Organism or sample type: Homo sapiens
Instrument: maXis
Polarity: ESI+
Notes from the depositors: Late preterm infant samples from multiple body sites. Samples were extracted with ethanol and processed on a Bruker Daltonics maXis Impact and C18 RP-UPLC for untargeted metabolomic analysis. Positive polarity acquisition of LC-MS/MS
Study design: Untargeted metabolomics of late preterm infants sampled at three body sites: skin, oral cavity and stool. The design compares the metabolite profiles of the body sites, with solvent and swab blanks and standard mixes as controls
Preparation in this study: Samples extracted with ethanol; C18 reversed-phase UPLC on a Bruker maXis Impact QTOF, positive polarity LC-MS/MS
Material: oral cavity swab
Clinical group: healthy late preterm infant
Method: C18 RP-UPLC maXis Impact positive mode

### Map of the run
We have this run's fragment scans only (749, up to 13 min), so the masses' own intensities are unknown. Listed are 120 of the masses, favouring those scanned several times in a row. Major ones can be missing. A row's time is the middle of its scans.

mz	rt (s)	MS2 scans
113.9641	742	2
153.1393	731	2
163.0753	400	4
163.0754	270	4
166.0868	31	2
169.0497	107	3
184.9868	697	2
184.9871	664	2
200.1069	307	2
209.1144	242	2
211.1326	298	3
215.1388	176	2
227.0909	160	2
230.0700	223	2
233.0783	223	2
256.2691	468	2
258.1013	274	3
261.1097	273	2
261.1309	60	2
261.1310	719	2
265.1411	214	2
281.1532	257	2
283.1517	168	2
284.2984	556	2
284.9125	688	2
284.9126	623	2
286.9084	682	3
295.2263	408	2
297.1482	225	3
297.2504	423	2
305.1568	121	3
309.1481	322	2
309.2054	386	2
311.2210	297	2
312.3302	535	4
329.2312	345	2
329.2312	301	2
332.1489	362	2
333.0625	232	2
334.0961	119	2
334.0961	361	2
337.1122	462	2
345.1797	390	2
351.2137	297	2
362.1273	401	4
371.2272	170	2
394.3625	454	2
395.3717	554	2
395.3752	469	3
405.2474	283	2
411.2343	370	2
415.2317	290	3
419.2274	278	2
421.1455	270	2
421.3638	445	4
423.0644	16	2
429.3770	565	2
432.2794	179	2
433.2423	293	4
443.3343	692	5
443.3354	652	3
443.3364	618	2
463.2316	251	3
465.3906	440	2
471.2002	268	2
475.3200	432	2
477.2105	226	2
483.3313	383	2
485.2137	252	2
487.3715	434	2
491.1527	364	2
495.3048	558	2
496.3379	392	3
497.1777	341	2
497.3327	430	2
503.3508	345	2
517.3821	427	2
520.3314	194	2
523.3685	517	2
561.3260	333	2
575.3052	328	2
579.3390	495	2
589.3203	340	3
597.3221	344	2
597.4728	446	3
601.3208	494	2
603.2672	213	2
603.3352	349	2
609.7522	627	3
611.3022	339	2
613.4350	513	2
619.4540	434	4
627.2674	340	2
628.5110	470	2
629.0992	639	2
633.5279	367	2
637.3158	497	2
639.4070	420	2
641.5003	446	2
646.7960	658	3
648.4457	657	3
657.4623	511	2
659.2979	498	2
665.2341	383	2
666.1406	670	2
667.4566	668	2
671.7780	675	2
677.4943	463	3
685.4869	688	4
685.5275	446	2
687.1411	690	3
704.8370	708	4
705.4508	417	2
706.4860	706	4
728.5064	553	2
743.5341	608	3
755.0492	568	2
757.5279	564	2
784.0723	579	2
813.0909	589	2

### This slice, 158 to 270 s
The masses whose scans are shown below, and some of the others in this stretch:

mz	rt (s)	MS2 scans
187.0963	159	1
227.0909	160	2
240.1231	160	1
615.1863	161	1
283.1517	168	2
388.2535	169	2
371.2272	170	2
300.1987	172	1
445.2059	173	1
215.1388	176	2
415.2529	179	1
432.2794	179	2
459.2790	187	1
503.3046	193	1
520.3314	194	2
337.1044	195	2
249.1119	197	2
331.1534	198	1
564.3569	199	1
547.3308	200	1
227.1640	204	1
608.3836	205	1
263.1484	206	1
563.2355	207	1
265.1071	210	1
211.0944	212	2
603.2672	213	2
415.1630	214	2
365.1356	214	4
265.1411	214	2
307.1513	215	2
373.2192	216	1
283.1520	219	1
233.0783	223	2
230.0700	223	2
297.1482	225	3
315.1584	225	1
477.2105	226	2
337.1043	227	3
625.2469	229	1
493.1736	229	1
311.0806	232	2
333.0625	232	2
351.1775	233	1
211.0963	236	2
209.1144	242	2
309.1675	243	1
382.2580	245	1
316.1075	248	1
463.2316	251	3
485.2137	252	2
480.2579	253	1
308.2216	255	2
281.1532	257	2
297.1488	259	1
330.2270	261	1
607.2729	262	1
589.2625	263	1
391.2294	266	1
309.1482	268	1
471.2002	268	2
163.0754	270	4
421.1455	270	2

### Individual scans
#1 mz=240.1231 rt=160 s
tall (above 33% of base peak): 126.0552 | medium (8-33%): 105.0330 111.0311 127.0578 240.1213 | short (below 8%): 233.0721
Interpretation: Ion C12H18NO4+, likely [M+H]+ of C12H17NO4; structure open.
Peak assignments: m/z 240.1213 C12H18NO4+ precursor; m/z 126.0552 C6H8NO2+; m/z 111.0311 C5H5NO2+•; m/z 105.0330 C7H5O+

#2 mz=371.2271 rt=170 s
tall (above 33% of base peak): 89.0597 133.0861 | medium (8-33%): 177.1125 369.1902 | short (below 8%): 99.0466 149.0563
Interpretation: [M+H]+ of C16H34O9, probably Octaethylene glycol, OCCOCCOCCOCCOCCOCCOCCOCCO. Class: Organooxygen compounds.
Peak assignments: m/z 177.1125 C8H17O4+; m/z 133.0861 C6H13O3+; m/z 89.0597 C4H9O2+
Structure candidates for C16H34O9 [M+H]+, most likely first: Octaethylene glycol, OCCOCCOCCOCCOCCOCCOCCOCCO 90%; not listed 10%

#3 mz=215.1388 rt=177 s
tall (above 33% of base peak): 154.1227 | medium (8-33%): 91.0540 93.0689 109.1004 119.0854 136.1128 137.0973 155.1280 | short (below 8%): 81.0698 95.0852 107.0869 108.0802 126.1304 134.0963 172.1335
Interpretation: Best ion formula, uncertain: C10H19N2O3+.
Peak assignments: m/z 172.1335 C9H18NO2+ (HNCO lost); m/z 154.1227 C9H16NO+ (CH3NO2 lost); m/z 136.1128 C9H14N+ (CH5NO3 lost); m/z 134.0963 C9H12N+; m/z 119.0854 C9H11+; m/z 109.1004 C8H13+; m/z 108.0802 C7H10N+; m/z 95.0852 C7H11+; m/z 93.0689 C7H9+; m/z 91.0540 C7H7+; m/z 81.0698 C6H9+
Structure candidates for C10H18N2O3 [M+H]+, most likely first: 2-[1-[(carbamoylamino)methyl]cyclohexyl]acetic acid, NC(=O)NCC1(CC(=O)O)CCCCC1 23%; not listed 77%

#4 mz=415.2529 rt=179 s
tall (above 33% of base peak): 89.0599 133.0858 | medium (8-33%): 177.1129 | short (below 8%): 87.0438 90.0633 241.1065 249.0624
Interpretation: The ion is C18H39O10+. Class: Organooxygen compounds.
Peak assignments: m/z 177.1129 C8H17O4+; m/z 133.0858 C6H13O3+; m/z 89.0599 C4H9O2+; m/z 87.0438 C4H7O2+

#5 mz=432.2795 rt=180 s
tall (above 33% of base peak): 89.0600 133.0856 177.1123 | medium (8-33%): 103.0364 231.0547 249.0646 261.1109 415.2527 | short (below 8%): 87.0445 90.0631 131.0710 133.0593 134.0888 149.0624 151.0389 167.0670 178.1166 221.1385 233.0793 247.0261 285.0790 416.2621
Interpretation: [M+NH4]+ of C18H38O10, probably Nonaethylene glycol, OCCOCCOCCOCCOCCOCCOCCOCCOCCO. Class: Organooxygen compounds.
Peak assignments: m/z 415.2527 C18H39O10+ (NH3 lost); m/z 221.1385 C10H21O5+; m/z 177.1123 C8H17O4+; m/z 151.0389 C8H7O3+; m/z 133.0856 C6H13O3+; m/z 131.0710 C6H11O3+; m/z 89.0600 C4H9O2+; m/z 87.0445 C4H7O2+
Structure candidates for C18H38O10 [M+NH4]+, most likely first: Nonaethylene glycol, OCCOCCOCCOCCOCCOCCOCCOCCOCCO 84%; not listed 16%

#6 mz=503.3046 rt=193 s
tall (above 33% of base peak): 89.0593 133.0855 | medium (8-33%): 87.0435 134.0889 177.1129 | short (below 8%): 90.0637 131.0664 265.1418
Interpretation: Putatively undecaethylene glycol (C22H46O12, [M+H]+): OCCOCCOCCOCCOCCOCCOCCOCCOCCOCCOCCO. Belongs to Organic oxygen compounds / Organooxygen compounds.
Peak assignments: m/z 177.1129 C8H17O4+; m/z 133.0855 C6H13O3+; m/z 89.0593 C4H9O2+; m/z 87.0435 C4H7O2+

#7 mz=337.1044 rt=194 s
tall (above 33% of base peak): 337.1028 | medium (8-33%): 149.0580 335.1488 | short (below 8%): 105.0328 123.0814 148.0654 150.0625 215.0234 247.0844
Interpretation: Best ion formula, uncertain: C18H18NaO5+.

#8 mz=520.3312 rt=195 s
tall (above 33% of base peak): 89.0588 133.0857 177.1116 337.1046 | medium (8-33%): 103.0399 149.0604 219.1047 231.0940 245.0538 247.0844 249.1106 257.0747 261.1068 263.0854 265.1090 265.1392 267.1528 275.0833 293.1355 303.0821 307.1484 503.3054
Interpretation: Comes out with scan 6, and together they fit one molecule, C22H46O12, as [M+H]+ there and [M+NH4]+ here. So this ion is probably C22H50NO12+.
Peak assignments: m/z 503.3054 C22H47O12+ (NH3 lost); m/z 249.1106 C14H17O4+; m/z 219.1047 C16H13N+•; m/z 177.1116 C8H17O4+; m/z 149.0604 C9H9O2+; m/z 133.0857 C6H13O3+; m/z 103.0399 C4H7O3+; m/z 89.0588 C4H9O2+

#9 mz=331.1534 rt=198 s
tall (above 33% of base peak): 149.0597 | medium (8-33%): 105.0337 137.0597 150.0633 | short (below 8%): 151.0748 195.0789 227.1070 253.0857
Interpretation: Ion C19H23O5+, likely [M+H]+ of C19H22O5; structure open.
Peak assignments: m/z 253.0857 C16H13O3+; m/z 227.1070 C15H15O2+; m/z 151.0748 C9H11O2+; m/z 149.0597 C9H9O2+; m/z 137.0597 C8H9O2+; m/z 105.0337 C7H5O+

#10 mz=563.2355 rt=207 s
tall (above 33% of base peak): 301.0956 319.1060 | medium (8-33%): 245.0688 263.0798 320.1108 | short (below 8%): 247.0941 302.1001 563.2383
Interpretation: Formula C32H32F2N2O5 ([M+H]+), rings plus double bonds: 17. No structure assigned.
Peak assignments: m/z 563.2383 C32H33F2N2O5+ precursor; m/z 301.0956 C19H13N2O2+; m/z 263.0798 C16H11N2O2+; m/z 247.0941 C15H13F2O+

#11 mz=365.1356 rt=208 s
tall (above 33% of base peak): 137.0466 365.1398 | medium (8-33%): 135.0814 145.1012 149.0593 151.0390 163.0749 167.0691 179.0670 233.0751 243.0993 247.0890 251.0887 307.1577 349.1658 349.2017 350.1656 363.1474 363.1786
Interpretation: By mass alone: 145.1012 C11H13+, 135.0814 C9H11O+.

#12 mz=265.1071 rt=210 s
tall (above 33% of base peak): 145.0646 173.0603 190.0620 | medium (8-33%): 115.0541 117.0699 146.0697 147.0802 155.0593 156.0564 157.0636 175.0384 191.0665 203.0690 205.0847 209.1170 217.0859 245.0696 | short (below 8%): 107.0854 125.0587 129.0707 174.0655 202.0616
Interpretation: The ion is C14H17O5+.
Peak assignments: m/z 217.0859 C13H13O3+ (CH4O2 lost); m/z 209.1170 C12H17O3+ (C2O2 lost); m/z 205.0847 C12H13O3+ (C2H4O2 lost); m/z 203.0690 C12H11O3+ (C2H6O2 lost); m/z 190.0620 C11H10O3+•; m/z 175.0384 C10H7O3+ (C4H10O2 lost); m/z 173.0603 C11H9O2+ (C3H8O3 lost); m/z 156.0564 C11H8O+•; m/z 147.0802 C10H11O+; m/z 145.0646 C10H9O+; m/z 129.0707 C10H9+; m/z 125.0587 C7H9O2+; m/z 117.0699 C9H9+; m/z 115.0541 C9H7+; m/z 107.0854 C8H11+
Structure candidates, most likely first: COC(=O)C=CC=Cc1cc(OC)c(O)c(OC)c1 as [M+H]+ 6%; COc1cc(C2OCC3C(O)OCC23)cc(OC)c1O as [M+H-H2O]+ 5%; not listed 89%

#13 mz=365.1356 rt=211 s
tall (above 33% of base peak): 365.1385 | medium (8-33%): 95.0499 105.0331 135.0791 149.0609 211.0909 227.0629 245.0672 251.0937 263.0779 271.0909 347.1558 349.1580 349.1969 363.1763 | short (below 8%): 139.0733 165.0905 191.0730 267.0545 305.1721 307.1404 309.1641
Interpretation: Best ion formula, uncertain: C20H22NaO5+. A better scan would help confirm this.

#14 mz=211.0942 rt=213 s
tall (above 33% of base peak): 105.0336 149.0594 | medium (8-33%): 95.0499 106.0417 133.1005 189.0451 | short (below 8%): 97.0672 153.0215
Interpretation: [M+Na]+ of C9H16O4; best candidate, uncertain: Azelaic acid, O=C(O)CCCCCCCC(=O)O. Another ion of the same compound would help confirm this.
Peak assignments: m/z 105.0336 C7H5O+; m/z 95.0499 C6H7O+

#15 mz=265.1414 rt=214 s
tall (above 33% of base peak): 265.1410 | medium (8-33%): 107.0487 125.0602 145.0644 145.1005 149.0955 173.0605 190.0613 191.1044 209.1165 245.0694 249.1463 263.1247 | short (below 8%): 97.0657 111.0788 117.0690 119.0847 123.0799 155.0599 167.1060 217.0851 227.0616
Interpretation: Ion C13H22NaO4+, likely [M+Na]+ of C13H22O4; structure open.
Peak assignments: m/z 265.1410 C13H22NaO4+ precursor; m/z 209.1165 C12H17O3+; m/z 191.1044 C10H16NaO2+ (C3H6O2 lost); m/z 167.1060 C10H15O2+ (C3H7NaO2 lost); m/z 149.0955 C10H13O+; m/z 145.1005 C11H13+; m/z 145.0644 C10H9O+; m/z 125.0602 C7H9O2+; m/z 123.0799 C8H11O+; m/z 119.0847 C9H11+; m/z 117.0690 C9H9+; m/z 111.0788 C5H12NaO+; m/z 107.0487 C7H7O+; m/z 97.0657 C6H9O+

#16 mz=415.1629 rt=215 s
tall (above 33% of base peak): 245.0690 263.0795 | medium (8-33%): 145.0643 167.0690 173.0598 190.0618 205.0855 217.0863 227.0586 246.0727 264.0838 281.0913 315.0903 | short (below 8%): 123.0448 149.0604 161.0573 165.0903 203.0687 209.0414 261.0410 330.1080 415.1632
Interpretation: Reads as metal adduct ion.

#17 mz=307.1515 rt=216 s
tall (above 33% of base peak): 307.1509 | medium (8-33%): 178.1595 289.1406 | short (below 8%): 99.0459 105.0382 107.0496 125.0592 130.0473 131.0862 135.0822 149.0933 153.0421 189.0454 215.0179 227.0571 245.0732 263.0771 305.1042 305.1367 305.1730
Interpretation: Best ion formula, uncertain: C15H24NaO5+.

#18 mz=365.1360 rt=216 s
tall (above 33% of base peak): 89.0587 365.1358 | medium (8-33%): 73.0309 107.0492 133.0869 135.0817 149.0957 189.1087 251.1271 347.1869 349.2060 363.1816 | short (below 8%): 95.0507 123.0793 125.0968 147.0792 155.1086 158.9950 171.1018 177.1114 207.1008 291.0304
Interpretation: [M+Na]+ of C20H22O5; best candidate, uncertain: Di(propylene glycol) dibenzoate, CC(COCC(C)OC(=O)c1ccccc1)OC(=O)c1ccccc1. A better scan would help confirm this.
Peak assignments: m/z 365.1358 C20H22NaO5+ precursor; m/z 251.1271 C14H19O4+; m/z 207.1008 C12H15O3+; m/z 171.1018 C9H15O3+; m/z 149.0957 C10H13O+; m/z 125.0968 C8H13O+; m/z 123.0793 C8H11O+; m/z 107.0492 C7H7O+
Structure candidates for C20H22O5 [M+Na]+, most likely first: Di(propylene glycol) dibenzoate, CC(COCC(C)OC(=O)c1ccccc1)OC(=O)c1ccccc1 61%; 2-(2-benzoyloxypropoxy)propyl benzoate, CC(COC(=O)c1ccccc1)OCC(C)OC(=O)c1ccccc1 7%; not listed 32%

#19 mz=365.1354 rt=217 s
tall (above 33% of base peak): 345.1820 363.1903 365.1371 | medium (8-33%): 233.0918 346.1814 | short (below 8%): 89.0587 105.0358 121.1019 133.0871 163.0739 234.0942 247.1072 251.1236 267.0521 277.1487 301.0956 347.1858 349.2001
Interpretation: Best ion formula, uncertain: C20H22NaO5+. A better scan would help confirm this. Some main peaks are unassigned, so the spectrum may be mixed.

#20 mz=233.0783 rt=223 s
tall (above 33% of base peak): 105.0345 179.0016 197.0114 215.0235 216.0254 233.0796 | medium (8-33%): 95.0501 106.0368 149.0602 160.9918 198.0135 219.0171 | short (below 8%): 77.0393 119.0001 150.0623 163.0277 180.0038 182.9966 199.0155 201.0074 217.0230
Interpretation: The ion is C11H14NaO4+. Another ion of the same compound would help confirm this. Some main peaks are unassigned, so the spectrum may be mixed.

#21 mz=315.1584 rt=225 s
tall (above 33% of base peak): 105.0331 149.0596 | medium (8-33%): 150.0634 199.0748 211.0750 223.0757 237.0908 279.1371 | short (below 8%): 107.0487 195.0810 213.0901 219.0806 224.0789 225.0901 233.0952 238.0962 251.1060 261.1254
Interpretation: Ion C19H23O4+, likely [M+H]+ of C19H22O4; structure open.
Peak assignments: m/z 279.1371 C19H19O2+ (2 H2O lost); m/z 251.1060 C17H15O2+; m/z 237.0908 C16H13O2+; m/z 233.0952 C17H13O+; m/z 225.0901 C15H13O2+ (C4H10O2 lost); m/z 219.0806 C16H11O+; m/z 213.0901 C14H13O2+; m/z 211.0750 C14H11O2+; m/z 199.0748 C13H11O2+; m/z 195.0810 C14H11O+; m/z 149.0596 C9H9O2+; m/z 107.0487 C7H7O+; m/z 105.0331 C7H5O+

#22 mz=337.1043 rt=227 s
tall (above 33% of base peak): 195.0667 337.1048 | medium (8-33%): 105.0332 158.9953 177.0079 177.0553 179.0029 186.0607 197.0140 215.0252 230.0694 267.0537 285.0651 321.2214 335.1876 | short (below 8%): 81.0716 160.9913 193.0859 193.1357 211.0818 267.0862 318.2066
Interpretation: Best ion formula, uncertain: C18H18NaO5+. A better scan would help confirm this.

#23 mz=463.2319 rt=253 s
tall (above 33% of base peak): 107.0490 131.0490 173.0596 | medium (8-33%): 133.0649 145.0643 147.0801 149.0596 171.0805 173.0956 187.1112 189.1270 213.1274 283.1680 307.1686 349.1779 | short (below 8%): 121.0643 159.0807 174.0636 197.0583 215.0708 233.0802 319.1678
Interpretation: Neutral formula C25H34O8 ([M+H]+); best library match 2-[1,7-bis(4-hydroxyphenyl)heptan-3-yloxy]-6-(hydroxymethyl)oxane-3,4,5-triol, SMILES OC1C(OC(CCCCc2ccc(O)cc2)CCc2ccc(O)cc2)OC(CO)C(O)C1O. Isomers are not excluded. Class: Phenylpropanoids and polyketides / Diarylheptanoids.
Peak assignments: m/z 349.1779 C23H25O3+; m/z 319.1678 C22H23O2+; m/z 283.1680 C19H23O2+; m/z 233.0802 C13H13O4+; m/z 215.0708 C13H11O3+; m/z 213.1274 C15H17O+; m/z 197.0583 C13H9O2+; m/z 189.1270 C13H17O+; m/z 187.1112 C13H15O+; m/z 173.0956 C12H13O+; m/z 173.0596 C11H9O2+; m/z 171.0805 C12H11O+; m/z 159.0807 C11H11O+; m/z 149.0596 C9H9O2+; m/z 147.0801 C10H11O+; m/z 145.0643 C10H9O+; m/z 133.0649 C9H9O+; m/z 131.0490 C9H7O+; m/z 121.0643 C8H9O+; m/z 107.0490 C7H7O+

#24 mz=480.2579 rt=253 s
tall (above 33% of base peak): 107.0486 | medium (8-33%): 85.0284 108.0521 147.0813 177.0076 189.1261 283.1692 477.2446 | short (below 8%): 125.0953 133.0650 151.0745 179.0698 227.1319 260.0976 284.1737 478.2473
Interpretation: Elutes with scan 23, and the two masses fit one molecule, C25H34O8, as [M+H]+ there and [M+NH4]+ here. [M+NH4]+ of C25H34O8. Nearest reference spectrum 2-[1,7-bis(4-hydroxyphenyl)heptan-3-yloxy]-6-(hydroxymethyl)oxane-3,4,5-triol, OCC1OC(OC(CCCCc2ccc(O)cc2)CCc2ccc(O)cc2)C(O)C(O)C1O; the fit is partial, so an isomer is as likely. Belongs to Phenylpropanoids and polyketides / Diarylheptanoids.
Peak assignments: m/z 283.1692 C19H23O2+; m/z 189.1261 C13H17O+; m/z 147.0813 C10H11O+; m/z 133.0650 C9H9O+; m/z 107.0486 C7H7O+; m/z 85.0284 C4H5O2+

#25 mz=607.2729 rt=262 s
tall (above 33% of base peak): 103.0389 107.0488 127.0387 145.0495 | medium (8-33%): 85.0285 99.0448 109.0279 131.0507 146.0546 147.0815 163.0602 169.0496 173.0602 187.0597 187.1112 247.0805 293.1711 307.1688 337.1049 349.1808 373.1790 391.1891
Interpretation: Ion C31H43O12+, likely [M+H]+ of C31H42O12; structure open.
Peak assignments: m/z 349.1808 C23H25O3+; m/z 307.1688 C21H23O2+; m/z 247.0805 C10H15O7+; m/z 187.1112 C13H15O+; m/z 187.0597 C8H11O5+; m/z 173.0602 C11H9O2+; m/z 169.0496 C8H9O4+; m/z 163.0602 C6H11O5+; m/z 145.0495 C6H9O4+; m/z 127.0387 C6H7O3+; m/z 109.0279 C6H5O2+; m/z 107.0488 C7H7O+; m/z 103.0389 C4H7O3+; m/z 99.0448 C5H7O2+; m/z 85.0285 C4H5O2+
Structure candidates for C31H42O12 [M+H]+, most likely first: CC(O)(CC(=O)O)CC(=O)OCC1OC(OC(CCCCc2ccc(O)cc2)CCc2ccc(O)cc2)C(O)C(O)C1O (in silico) 13%; not listed 87%

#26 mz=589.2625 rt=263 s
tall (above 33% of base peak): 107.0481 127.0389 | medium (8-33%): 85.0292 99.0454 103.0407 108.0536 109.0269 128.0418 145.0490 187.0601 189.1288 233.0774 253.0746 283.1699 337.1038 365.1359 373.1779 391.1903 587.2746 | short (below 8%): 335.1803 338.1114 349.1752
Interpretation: Comes out with scan 25, and together they fit one molecule, C31H42O12, as [M+H]+ there and [M+H-H2O]+ here. The ion is then C31H41O11+.
Peak assignments: m/z 391.1903 C25H27O4+; m/z 365.1359 C22H21O5+; m/z 283.1699 C19H23O2+; m/z 187.0601 C8H11O5+; m/z 145.0490 C6H9O4+; m/z 127.0389 C6H7O3+; m/z 107.0481 C7H7O+; m/z 85.0292 C4H5O2+

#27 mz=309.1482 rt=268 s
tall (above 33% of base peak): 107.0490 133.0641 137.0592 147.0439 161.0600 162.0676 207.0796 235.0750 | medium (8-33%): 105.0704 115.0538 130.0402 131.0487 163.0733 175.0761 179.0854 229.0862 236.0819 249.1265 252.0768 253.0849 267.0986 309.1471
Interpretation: Best ion formula, uncertain: C20H21O3+.
Peak assignments: m/z 309.1471 C20H21O3+ precursor; m/z 253.0849 C16H13O3+ (C4H8 lost); m/z 252.0768 C16H12O3+•; m/z 249.1265 C18H17O+ (C2H4O2 lost); m/z 236.0819 C16H12O2+•; m/z 235.0750 C16H11O2+ (C4H10O lost); m/z 229.0862 C14H13O3+ (C6H8 lost); m/z 207.0796 C15H11O+; m/z 179.0854 C14H11+; m/z 175.0761 C11H11O2+; m/z 162.0676 C10H10O2+•; m/z 161.0600 C10H9O2+; m/z 147.0439 C9H7O2+; m/z 137.0592 C8H9O2+; m/z 133.0641 C9H9O+; m/z 131.0487 C9H7O+; m/z 130.0402 C9H6O+•; m/z 115.0538 C9H7+; m/z 107.0490 C7H7O+; m/z 105.0704 C8H9+

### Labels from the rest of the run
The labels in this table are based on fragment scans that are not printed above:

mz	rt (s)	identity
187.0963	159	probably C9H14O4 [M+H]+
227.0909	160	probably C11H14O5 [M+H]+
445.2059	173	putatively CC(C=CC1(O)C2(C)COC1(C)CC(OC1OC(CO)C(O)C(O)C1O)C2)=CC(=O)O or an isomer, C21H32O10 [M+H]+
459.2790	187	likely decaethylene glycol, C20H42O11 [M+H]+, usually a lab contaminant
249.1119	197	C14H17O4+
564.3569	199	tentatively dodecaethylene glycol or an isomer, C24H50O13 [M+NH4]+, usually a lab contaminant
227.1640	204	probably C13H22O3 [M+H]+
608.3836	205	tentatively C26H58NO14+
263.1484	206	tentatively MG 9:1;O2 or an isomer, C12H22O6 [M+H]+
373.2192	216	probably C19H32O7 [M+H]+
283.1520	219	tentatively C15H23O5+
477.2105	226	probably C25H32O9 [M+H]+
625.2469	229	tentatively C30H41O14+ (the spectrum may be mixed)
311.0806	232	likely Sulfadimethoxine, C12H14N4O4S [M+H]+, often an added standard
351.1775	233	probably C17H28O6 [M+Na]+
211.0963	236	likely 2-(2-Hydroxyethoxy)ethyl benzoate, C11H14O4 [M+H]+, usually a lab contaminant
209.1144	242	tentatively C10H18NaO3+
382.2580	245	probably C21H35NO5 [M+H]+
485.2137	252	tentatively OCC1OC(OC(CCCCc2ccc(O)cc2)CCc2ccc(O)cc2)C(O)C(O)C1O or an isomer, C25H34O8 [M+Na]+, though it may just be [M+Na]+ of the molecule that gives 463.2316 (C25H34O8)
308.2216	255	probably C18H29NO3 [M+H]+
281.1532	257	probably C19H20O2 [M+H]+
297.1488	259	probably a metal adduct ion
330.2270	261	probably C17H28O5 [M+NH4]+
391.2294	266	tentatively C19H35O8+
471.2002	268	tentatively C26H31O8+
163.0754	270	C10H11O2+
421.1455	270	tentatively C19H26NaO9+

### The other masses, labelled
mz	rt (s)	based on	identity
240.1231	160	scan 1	probably C12H17NO4 [M+H]+
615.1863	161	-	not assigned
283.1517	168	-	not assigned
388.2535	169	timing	probably [M+NH4]+ of the molecule that gives 371.2272 (likely Octaethylene glycol), usually a lab contaminant
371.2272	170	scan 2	likely Octaethylene glycol, C16H34O9 [M+H]+, usually a lab contaminant
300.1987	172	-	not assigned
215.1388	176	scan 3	tentatively C10H19N2O3+
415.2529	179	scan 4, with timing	probably [M+H]+ of the molecule that gives 432.2794 (likely Nonaethylene glycol), usually a lab contaminant
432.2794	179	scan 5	likely Nonaethylene glycol, C18H38O10 [M+NH4]+, usually a lab contaminant
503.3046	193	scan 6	putatively undecaethylene glycol, C22H46O12 [M+H]+, usually a lab contaminant
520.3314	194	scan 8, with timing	probably [M+NH4]+ of the molecule that gives 503.3046 (putatively undecaethylene glycol), usually a lab contaminant
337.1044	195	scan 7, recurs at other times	tentatively C18H18NaO5+ (perhaps background, or a peak's tail)
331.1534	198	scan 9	probably C19H22O5 [M+H]+
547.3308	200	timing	probably [M+H]+ of the molecule that gives 564.3569 (tentatively dodecaethylene glycol or an isomer), usually a lab contaminant
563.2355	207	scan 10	probably C32H32F2N2O5 [M+H]+
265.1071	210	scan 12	C14H17O5+
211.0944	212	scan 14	tentatively Azelaic acid, C9H16O4 [M+Na]+
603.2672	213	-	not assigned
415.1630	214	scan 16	probably a metal adduct ion
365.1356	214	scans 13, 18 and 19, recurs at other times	tentatively Di(propylene glycol) dibenzoate, C20H22O5 [M+Na]+, usually a lab contaminant (perhaps background, or a peak's tail)
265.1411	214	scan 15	probably C13H22O4 [M+Na]+
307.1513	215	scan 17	tentatively C15H24NaO5+
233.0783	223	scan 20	probably C11H14NaO4+ (the spectrum may be mixed)
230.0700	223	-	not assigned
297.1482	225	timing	probably [M+H-H2O]+ of the molecule that gives 315.1584 (C19H22O4)
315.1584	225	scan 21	probably C19H22O4 [M+H]+
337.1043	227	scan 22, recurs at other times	tentatively C18H18NaO5+ (perhaps background, or a peak's tail)
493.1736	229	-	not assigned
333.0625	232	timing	probably [M+Na]+ of the molecule that gives 311.0806 (likely Sulfadimethoxine), often an added standard
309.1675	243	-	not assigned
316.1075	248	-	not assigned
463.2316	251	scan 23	putatively 2-[1,7-bis(4-hydroxyphenyl)heptan-3-yloxy]-6-(hydroxymethyl)oxane-3,4,5-triol or an isomer, C25H34O8 [M+H]+
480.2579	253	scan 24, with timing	probably [M+NH4]+ of the molecule that gives 463.2316 (C25H34O8)
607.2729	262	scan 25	probably C31H42O12 [M+H]+
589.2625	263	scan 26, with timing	probably [M+H-H2O]+ of the molecule that gives 607.2729 (C31H42O12)
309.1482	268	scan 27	tentatively C20H21O3+

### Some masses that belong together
- At 170 s, 2 masses probably come from one molecule, likely Octaethylene glycol (C16H34O9), usually a lab contaminant: 371.2272 [M+H]+ and 388.2535 [M+NH4]+.
- At 179 s, 2 masses probably come from one molecule, likely Nonaethylene glycol (C18H38O10), usually a lab contaminant: 432.2794 [M+NH4]+ and 415.2529 [M+H]+.
- At 193 s, 2 masses probably come from one molecule, putatively undecaethylene glycol (C22H46O12), usually a lab contaminant: 503.3046 [M+H]+ and 520.3314 [M+NH4]+.
- At 199 s, 2 masses probably come from one molecule, tentatively dodecaethylene glycol or an isomer (C24H50O13), usually a lab contaminant: 564.3569 [M+NH4]+ and 547.3308 [M+H]+.
- At 225 s, 2 masses probably come from one molecule, C19H22O4: 315.1584 [M+H]+ and 297.1482 [M+H-H2O]+.
- At 232 s, 2 masses probably come from one molecule, likely Sulfadimethoxine (C12H14N4O4S), often an added standard: 311.0806 [M+H]+ and 333.0625 [M+Na]+.
- At 251 s, 2 masses probably come from one molecule, putatively 2-[1,7-bis(4-hydroxyphenyl)heptan-3-yloxy]-6-(hydroxymethyl)oxane-3,4,5-triol or an isomer (C25H34O8): 463.2316 [M+H]+ and 480.2579 [M+NH4]+.
- At 262 s, 2 masses probably come from one molecule, C31H42O12: 607.2729 [M+H]+ and 589.2625 [M+H-H2O]+.